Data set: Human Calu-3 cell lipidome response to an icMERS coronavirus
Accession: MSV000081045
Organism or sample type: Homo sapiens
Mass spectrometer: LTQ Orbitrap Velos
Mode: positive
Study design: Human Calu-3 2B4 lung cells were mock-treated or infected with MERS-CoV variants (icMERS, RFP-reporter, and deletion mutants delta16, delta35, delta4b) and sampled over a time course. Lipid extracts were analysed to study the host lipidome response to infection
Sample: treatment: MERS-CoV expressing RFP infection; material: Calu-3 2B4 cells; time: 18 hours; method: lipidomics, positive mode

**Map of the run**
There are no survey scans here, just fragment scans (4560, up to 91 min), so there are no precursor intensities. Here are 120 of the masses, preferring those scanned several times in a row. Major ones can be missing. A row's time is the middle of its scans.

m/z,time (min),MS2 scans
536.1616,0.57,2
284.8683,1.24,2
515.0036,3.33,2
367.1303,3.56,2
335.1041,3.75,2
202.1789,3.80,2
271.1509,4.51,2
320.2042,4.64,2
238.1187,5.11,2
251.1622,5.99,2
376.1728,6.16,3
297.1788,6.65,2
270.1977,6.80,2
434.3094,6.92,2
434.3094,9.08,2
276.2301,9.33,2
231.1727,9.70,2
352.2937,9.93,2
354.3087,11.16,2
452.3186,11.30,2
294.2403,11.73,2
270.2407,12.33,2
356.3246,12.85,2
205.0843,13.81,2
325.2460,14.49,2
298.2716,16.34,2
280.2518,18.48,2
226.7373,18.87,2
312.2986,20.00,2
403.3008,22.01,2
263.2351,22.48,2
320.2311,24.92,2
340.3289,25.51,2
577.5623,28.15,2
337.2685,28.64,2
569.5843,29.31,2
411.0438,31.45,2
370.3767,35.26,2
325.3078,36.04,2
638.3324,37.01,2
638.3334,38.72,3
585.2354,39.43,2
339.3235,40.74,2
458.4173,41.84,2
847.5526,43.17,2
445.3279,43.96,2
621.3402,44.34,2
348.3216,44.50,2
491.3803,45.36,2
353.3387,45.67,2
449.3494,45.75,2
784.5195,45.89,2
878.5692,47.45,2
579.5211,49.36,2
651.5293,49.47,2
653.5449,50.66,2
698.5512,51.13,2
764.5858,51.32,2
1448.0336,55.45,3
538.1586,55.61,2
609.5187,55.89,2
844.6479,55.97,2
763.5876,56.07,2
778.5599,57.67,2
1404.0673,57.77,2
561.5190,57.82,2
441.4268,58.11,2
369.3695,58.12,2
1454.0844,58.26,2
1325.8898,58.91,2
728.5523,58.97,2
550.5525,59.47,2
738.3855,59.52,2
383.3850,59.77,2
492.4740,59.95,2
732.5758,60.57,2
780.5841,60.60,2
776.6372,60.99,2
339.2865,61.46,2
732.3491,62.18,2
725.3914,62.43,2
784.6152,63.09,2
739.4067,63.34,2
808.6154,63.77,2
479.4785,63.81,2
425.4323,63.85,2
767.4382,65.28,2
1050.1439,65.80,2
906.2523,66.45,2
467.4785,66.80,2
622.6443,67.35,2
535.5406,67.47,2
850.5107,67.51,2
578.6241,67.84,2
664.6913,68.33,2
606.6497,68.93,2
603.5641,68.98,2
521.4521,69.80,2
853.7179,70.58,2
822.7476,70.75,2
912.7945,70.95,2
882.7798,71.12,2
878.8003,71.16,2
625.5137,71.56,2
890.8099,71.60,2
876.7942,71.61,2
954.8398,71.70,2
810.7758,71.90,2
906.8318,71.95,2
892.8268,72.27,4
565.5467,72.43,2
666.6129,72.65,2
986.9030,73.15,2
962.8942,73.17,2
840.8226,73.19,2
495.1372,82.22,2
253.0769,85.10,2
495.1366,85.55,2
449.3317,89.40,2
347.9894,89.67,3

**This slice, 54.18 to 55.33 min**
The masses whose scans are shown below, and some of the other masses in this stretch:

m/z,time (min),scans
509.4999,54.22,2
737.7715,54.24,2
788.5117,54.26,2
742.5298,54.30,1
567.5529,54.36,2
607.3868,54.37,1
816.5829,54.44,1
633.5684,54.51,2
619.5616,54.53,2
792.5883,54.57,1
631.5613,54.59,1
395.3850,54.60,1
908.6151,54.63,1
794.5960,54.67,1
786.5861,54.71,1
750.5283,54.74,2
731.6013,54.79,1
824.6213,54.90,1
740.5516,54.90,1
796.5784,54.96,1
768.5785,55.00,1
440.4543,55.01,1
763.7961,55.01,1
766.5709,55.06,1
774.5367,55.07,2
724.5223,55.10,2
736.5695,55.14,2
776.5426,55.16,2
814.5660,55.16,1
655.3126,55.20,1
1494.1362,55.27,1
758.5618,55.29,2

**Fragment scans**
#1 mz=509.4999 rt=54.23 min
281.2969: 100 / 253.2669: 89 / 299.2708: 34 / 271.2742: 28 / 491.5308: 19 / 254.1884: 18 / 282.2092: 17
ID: Composition C32H65N2O2+; not identified further. A better scan would help confirm this.

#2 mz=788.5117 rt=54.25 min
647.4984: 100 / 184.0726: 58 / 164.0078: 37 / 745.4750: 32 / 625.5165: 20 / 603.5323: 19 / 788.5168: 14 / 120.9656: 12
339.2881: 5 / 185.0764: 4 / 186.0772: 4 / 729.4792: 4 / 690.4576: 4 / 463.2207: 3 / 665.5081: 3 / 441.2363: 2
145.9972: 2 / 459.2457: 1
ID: Tentative composition C43H76NNaO8P+.
Fragment ions: 164.0078 C2H8NNaO4P+; 339.2881 C21H39O3+; 647.4984 C41H68NaO4+; 745.4750 C41H71NaO8P+ (loss of C2H5N); 788.5168 C43H76NNaO8P+ precursor

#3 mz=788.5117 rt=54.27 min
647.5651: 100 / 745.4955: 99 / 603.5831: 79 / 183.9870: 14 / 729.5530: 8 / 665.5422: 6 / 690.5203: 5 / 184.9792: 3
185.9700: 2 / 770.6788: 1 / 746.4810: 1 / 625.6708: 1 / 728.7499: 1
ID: Tentative composition C43H76NNaO8P+. A better scan would help confirm this.

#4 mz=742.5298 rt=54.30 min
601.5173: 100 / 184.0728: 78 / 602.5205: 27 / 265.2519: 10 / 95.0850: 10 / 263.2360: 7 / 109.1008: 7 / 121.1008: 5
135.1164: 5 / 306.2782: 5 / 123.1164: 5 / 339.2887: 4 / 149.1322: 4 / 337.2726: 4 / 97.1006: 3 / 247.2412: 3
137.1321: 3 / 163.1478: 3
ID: Composition C41H77NO8P+; not identified further. Likely class: Glycerophospholipids.
Fragment ions: 95.0850 C7H11+; 109.1008 C8H13+; 121.1008 C9H13+; 123.1164 C9H15+; 135.1164 C10H15+; 184.0728 C5H15NO4P+; 263.2360 C18H31O+; 265.2519 C18H33O+; 306.2782 C20H36NO+; 601.5173 C39H69O4+

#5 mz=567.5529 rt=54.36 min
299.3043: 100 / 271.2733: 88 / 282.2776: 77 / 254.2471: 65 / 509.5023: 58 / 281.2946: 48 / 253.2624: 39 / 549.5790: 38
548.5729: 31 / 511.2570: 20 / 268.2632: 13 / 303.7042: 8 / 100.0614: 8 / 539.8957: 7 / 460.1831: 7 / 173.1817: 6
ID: Reads as inorganic or metal-containing ion. A better scan would help confirm this.

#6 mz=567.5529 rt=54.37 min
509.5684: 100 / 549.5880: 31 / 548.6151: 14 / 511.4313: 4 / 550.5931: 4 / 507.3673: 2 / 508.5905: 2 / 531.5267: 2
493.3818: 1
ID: Reads as inorganic or metal-containing ion.

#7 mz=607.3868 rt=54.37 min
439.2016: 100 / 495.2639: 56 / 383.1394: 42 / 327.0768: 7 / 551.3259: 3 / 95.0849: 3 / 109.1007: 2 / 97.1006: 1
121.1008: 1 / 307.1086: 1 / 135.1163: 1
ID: Ion C38H56O4P+, likely [M+H]+ of C38H55O4P; structure open.
Possible structures for C38H55O4P [M+H]+ (probability): CC(C)(C)c1ccc(OP(=O)(Oc2ccc(C(C)(C)C)cc2C(C)(C)C)Oc2ccc(C(C)(C)C)cc2C(C)(C)C)cc1 (in silico) 16%; (2-tert-butylphenyl) bis(2,4-ditert-butylphenyl) phosphate, CC(C)(C)c1ccc(OP(=O)(Oc2ccccc2C(C)(C)C)Oc2ccc(C(C)(C)C)cc2C(C)(C)C)c(C(C)(C)C)c1 4%; none of these 80%
Fragment ions: 327.0768 C18H16O4P+; 383.1394 C22H24O4P+; 439.2016 C26H32O4P+; 495.2639 C30H40O4P+

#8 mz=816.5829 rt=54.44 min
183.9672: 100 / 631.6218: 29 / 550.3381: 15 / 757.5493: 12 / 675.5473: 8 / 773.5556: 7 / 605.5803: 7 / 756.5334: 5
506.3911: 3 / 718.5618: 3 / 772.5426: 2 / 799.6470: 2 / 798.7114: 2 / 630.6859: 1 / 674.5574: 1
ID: Probably PC O-38:5, C46H84NO7P, as [M+Na]+. Another ion of the same compound would help confirm this.
Fragment ions: 605.5803 C38H78NaO3+

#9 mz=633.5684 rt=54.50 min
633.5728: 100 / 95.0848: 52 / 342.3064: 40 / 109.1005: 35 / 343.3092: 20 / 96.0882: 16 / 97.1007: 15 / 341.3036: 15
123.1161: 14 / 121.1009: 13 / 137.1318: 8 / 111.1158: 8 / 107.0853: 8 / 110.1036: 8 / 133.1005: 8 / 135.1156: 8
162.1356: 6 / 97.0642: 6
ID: Tentative composition C41H75O4+. The selected precursor is its M+2 isotope peak.

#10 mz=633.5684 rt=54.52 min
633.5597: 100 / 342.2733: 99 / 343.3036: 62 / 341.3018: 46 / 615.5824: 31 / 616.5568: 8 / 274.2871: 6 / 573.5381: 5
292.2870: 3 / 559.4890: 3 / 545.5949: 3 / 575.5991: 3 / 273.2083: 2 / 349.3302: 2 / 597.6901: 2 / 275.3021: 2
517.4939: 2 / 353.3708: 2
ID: Tentative composition C41H75O4+. The selected precursor is its M+2 isotope peak.

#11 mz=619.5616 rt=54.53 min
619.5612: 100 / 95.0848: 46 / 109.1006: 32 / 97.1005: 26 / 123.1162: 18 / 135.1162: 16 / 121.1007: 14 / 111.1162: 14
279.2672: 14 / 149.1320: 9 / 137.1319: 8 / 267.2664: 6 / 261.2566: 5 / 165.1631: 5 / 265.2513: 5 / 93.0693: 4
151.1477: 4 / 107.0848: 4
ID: Ion C40H75O4+, likely [M+H-H2O]+ of C40H76O5; structure open.
Fragment ions: 93.0693 C7H9+; 95.0848 C7H11+; 97.1005 C7H13+; 107.0848 C8H11+; 109.1006 C8H13+; 111.1162 C8H15+; 121.1007 C9H13+; 123.1162 C9H15+; 135.1162 C10H15+; 137.1319 C10H17+; 149.1320 C11H17+; 151.1477 C11H19+; 165.1631 C12H21+; 261.2566 C19H33+; 265.2513 C18H33O+; 267.2664 C18H35O+; 279.2672 C19H35O+; 619.5612 C40H75O4+ precursor

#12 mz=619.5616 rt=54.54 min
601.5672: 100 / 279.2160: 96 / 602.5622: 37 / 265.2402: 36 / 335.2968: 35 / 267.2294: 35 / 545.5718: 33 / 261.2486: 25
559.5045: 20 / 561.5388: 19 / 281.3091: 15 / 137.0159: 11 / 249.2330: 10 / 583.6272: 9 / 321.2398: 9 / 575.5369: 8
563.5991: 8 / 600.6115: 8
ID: Tentative composition C40H75O4+.

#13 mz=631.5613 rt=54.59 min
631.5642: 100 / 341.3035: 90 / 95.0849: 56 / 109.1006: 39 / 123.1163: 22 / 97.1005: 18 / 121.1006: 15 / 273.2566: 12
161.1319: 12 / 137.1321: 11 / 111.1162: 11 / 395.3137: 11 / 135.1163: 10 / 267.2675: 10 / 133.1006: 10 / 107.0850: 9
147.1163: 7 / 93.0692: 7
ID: Ion C41H75O4+, likely [M+H-H2O]+ of C41H76O5; structure open.
Fragment ions: 93.0692 C7H9+; 95.0849 C7H11+; 97.1005 C7H13+; 107.0850 C8H11+; 109.1006 C8H13+; 111.1162 C8H15+; 121.1006 C9H13+; 123.1163 C9H15+; 133.1006 C10H13+; 135.1163 C10H15+; 137.1321 C10H17+; 147.1163 C11H15+; 161.1319 C12H17+; 267.2675 C18H35O+; 273.2566 C20H33+; 341.3035 C21H41O3+; 395.3137 C24H43O4+; 631.5642 C41H75O4+ precursor

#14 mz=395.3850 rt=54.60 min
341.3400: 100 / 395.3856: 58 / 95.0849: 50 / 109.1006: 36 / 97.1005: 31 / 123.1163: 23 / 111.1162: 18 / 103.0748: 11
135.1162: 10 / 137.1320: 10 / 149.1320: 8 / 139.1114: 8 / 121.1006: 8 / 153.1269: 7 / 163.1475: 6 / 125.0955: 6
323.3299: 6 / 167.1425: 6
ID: Tentative composition C26H51O2+.
Fragment ions: 95.0849 C7H11+; 97.1005 C7H13+; 103.0748 C5H11O2+; 109.1006 C8H13+; 111.1162 C8H15+; 121.1006 C9H13+; 123.1163 C9H15+; 125.0955 C8H13O+; 135.1162 C10H15+; 137.1320 C10H17+; 139.1114 C9H15O+; 149.1320 C11H17+; 153.1269 C10H17O+; 163.1475 C12H19+; 167.1425 C11H19O+; 323.3299 C22H43O+ (loss of C4H8O); 341.3400 C22H45O2+ (loss of C4H6); 395.3856 C26H51O2+ precursor

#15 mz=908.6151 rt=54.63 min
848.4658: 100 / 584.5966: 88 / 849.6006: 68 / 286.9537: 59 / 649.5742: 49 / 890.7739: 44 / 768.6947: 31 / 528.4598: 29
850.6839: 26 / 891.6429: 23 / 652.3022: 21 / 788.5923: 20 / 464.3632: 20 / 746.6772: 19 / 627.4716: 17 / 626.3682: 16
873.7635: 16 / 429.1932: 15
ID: Tentative composition C47H91NO13P+. A better scan would help confirm this.

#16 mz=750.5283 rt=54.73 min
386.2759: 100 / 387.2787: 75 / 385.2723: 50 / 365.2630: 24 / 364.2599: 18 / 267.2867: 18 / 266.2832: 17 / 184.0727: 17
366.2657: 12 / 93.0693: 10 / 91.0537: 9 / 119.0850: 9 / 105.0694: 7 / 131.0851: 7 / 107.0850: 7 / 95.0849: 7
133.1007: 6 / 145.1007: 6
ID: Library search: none. No formula scored well. By mass alone: 145.1007 C11H13+, 133.1007 C10H13+, 131.0851 C10H11+, 119.0850 C9H11+, 107.0850 C8H11+, 105.0694 C8H9+, 95.0849 C7H11+, 93.0693 C7H9+, 91.0537 C7H7+.

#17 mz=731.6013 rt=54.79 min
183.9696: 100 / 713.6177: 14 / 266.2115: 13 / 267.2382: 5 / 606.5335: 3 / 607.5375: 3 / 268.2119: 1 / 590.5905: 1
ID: Tentative composition C41H84N2O6P+. A better scan would help confirm this. Some main peaks are unassigned, so the spectrum may be mixed.

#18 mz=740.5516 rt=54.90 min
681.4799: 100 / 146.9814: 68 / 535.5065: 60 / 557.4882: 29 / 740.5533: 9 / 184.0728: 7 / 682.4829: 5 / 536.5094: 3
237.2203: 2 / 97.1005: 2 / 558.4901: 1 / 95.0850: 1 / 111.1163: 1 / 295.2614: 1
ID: A weak lead: PC O-32:1, C40H80NO7P, [M+Na]+.
Fragment ions: 146.9814 C2H5NaO4P+; 535.5065 C35H67O3+; 557.4882 C35H66NaO3+; 681.4799 C37H71NaO7P+ (loss of C3H9N); 740.5533 C40H80NNaO7P+ precursor

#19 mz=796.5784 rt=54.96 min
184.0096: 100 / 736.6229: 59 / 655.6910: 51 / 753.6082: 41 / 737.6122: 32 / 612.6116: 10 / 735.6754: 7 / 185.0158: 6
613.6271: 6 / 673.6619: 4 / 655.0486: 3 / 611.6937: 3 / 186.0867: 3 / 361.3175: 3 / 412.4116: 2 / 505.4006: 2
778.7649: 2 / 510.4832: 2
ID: Tentative composition C45H83NO8P+. A better scan would help confirm this.

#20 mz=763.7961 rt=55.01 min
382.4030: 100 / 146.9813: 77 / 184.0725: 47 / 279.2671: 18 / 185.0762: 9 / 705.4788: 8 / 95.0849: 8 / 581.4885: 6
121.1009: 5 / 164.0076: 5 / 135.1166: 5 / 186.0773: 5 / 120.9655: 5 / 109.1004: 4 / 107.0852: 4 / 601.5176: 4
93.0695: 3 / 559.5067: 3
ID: The ion at 382.4030 would be the monomer if this is a proton-bound dimer. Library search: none. No formula scored well. By mass alone: 135.1166 C10H15+, 121.1009 C9H13+, 95.0849 C7H11+.

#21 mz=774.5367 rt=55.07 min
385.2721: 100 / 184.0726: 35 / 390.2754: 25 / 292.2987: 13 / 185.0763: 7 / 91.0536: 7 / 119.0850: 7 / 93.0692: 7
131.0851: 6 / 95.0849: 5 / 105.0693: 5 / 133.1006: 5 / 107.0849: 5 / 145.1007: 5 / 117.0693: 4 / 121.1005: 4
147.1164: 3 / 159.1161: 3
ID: Composition C45H77NO7P+; not identified further.
Fragment ions: 91.0536 C7H7+; 93.0692 C7H9+; 95.0849 C7H11+; 105.0693 C8H9+; 107.0849 C8H11+; 119.0850 C9H11+; 131.0851 C10H11+; 133.1006 C10H13+; 145.1007 C11H13+; 184.0726 C5H15NO4P+; 292.2987 C20H38N+; 385.2721 C25H37O3+; 390.2754 C20H41NO4P+

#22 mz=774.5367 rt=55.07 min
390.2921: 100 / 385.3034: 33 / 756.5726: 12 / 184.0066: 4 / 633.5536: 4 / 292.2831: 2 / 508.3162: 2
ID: Composition C45H77NO7P+; not identified further. Likely class: Glycerophospholipids. A better scan would help confirm this.

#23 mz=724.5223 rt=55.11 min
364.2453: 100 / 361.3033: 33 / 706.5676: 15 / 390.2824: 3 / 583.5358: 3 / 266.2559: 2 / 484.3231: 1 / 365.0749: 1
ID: Tentative composition C41H75NO7P+. A better scan would help confirm this.

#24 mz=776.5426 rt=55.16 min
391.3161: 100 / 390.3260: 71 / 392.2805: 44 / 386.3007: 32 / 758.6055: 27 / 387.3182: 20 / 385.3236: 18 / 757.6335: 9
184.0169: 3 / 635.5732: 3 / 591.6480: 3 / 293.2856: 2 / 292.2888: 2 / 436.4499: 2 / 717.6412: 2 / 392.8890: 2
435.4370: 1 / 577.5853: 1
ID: Tentative composition C45H77NO7P+. The selected precursor is its M+2 isotope peak.

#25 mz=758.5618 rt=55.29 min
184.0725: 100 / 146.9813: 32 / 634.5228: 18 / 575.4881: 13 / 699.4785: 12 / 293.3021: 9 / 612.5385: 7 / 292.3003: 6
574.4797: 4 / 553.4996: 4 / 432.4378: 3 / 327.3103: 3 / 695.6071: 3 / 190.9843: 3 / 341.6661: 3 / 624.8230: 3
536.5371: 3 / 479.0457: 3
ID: Tentative composition C40H82NNaO8P+. Likely class: Glycerophospholipids. Another ion of the same compound would help confirm this.
Fragment ions: 146.9813 C2H5NaO4P+

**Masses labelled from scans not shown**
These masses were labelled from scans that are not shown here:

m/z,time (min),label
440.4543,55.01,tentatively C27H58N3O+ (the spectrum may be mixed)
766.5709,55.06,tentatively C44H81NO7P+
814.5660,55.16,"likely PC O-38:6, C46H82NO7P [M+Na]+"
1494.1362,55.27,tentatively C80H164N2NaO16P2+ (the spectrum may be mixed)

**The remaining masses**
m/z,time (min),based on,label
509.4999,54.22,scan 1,probably C32H65N2O2+
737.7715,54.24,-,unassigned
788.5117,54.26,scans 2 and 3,tentatively C43H76NNaO8P+
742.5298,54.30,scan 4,C41H77NO8P+
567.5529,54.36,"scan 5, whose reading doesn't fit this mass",unassigned
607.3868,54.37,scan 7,probably C38H55O4P [M+H]+
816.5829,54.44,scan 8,"likely PC O-38:5, C46H84NO7P [M+Na]+"
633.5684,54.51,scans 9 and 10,perhaps an isotope peak of C41H75O4+
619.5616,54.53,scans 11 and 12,probably C40H76O5 [M+H-H2O]+
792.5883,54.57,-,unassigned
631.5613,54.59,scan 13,probably C41H76O5 [M+H-H2O]+
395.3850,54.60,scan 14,tentatively C26H51O2+
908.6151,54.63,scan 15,tentatively C47H91NO13P+
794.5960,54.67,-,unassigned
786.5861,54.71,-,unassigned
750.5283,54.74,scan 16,unassigned
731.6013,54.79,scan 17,tentatively C41H84N2O6P+ (the spectrum may be mixed)
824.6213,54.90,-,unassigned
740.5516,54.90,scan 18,"tentatively PC O-32:1, C40H80NO7P [M+Na]+"
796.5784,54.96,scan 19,tentatively C45H83NO8P+
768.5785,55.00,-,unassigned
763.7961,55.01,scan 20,unassigned
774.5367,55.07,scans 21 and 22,C45H77NO7P+
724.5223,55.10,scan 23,tentatively C41H75NO7P+
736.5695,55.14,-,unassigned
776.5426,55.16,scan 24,perhaps an isotope peak of C45H77NO7P+
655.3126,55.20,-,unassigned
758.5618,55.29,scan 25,tentatively C40H82NNaO8P+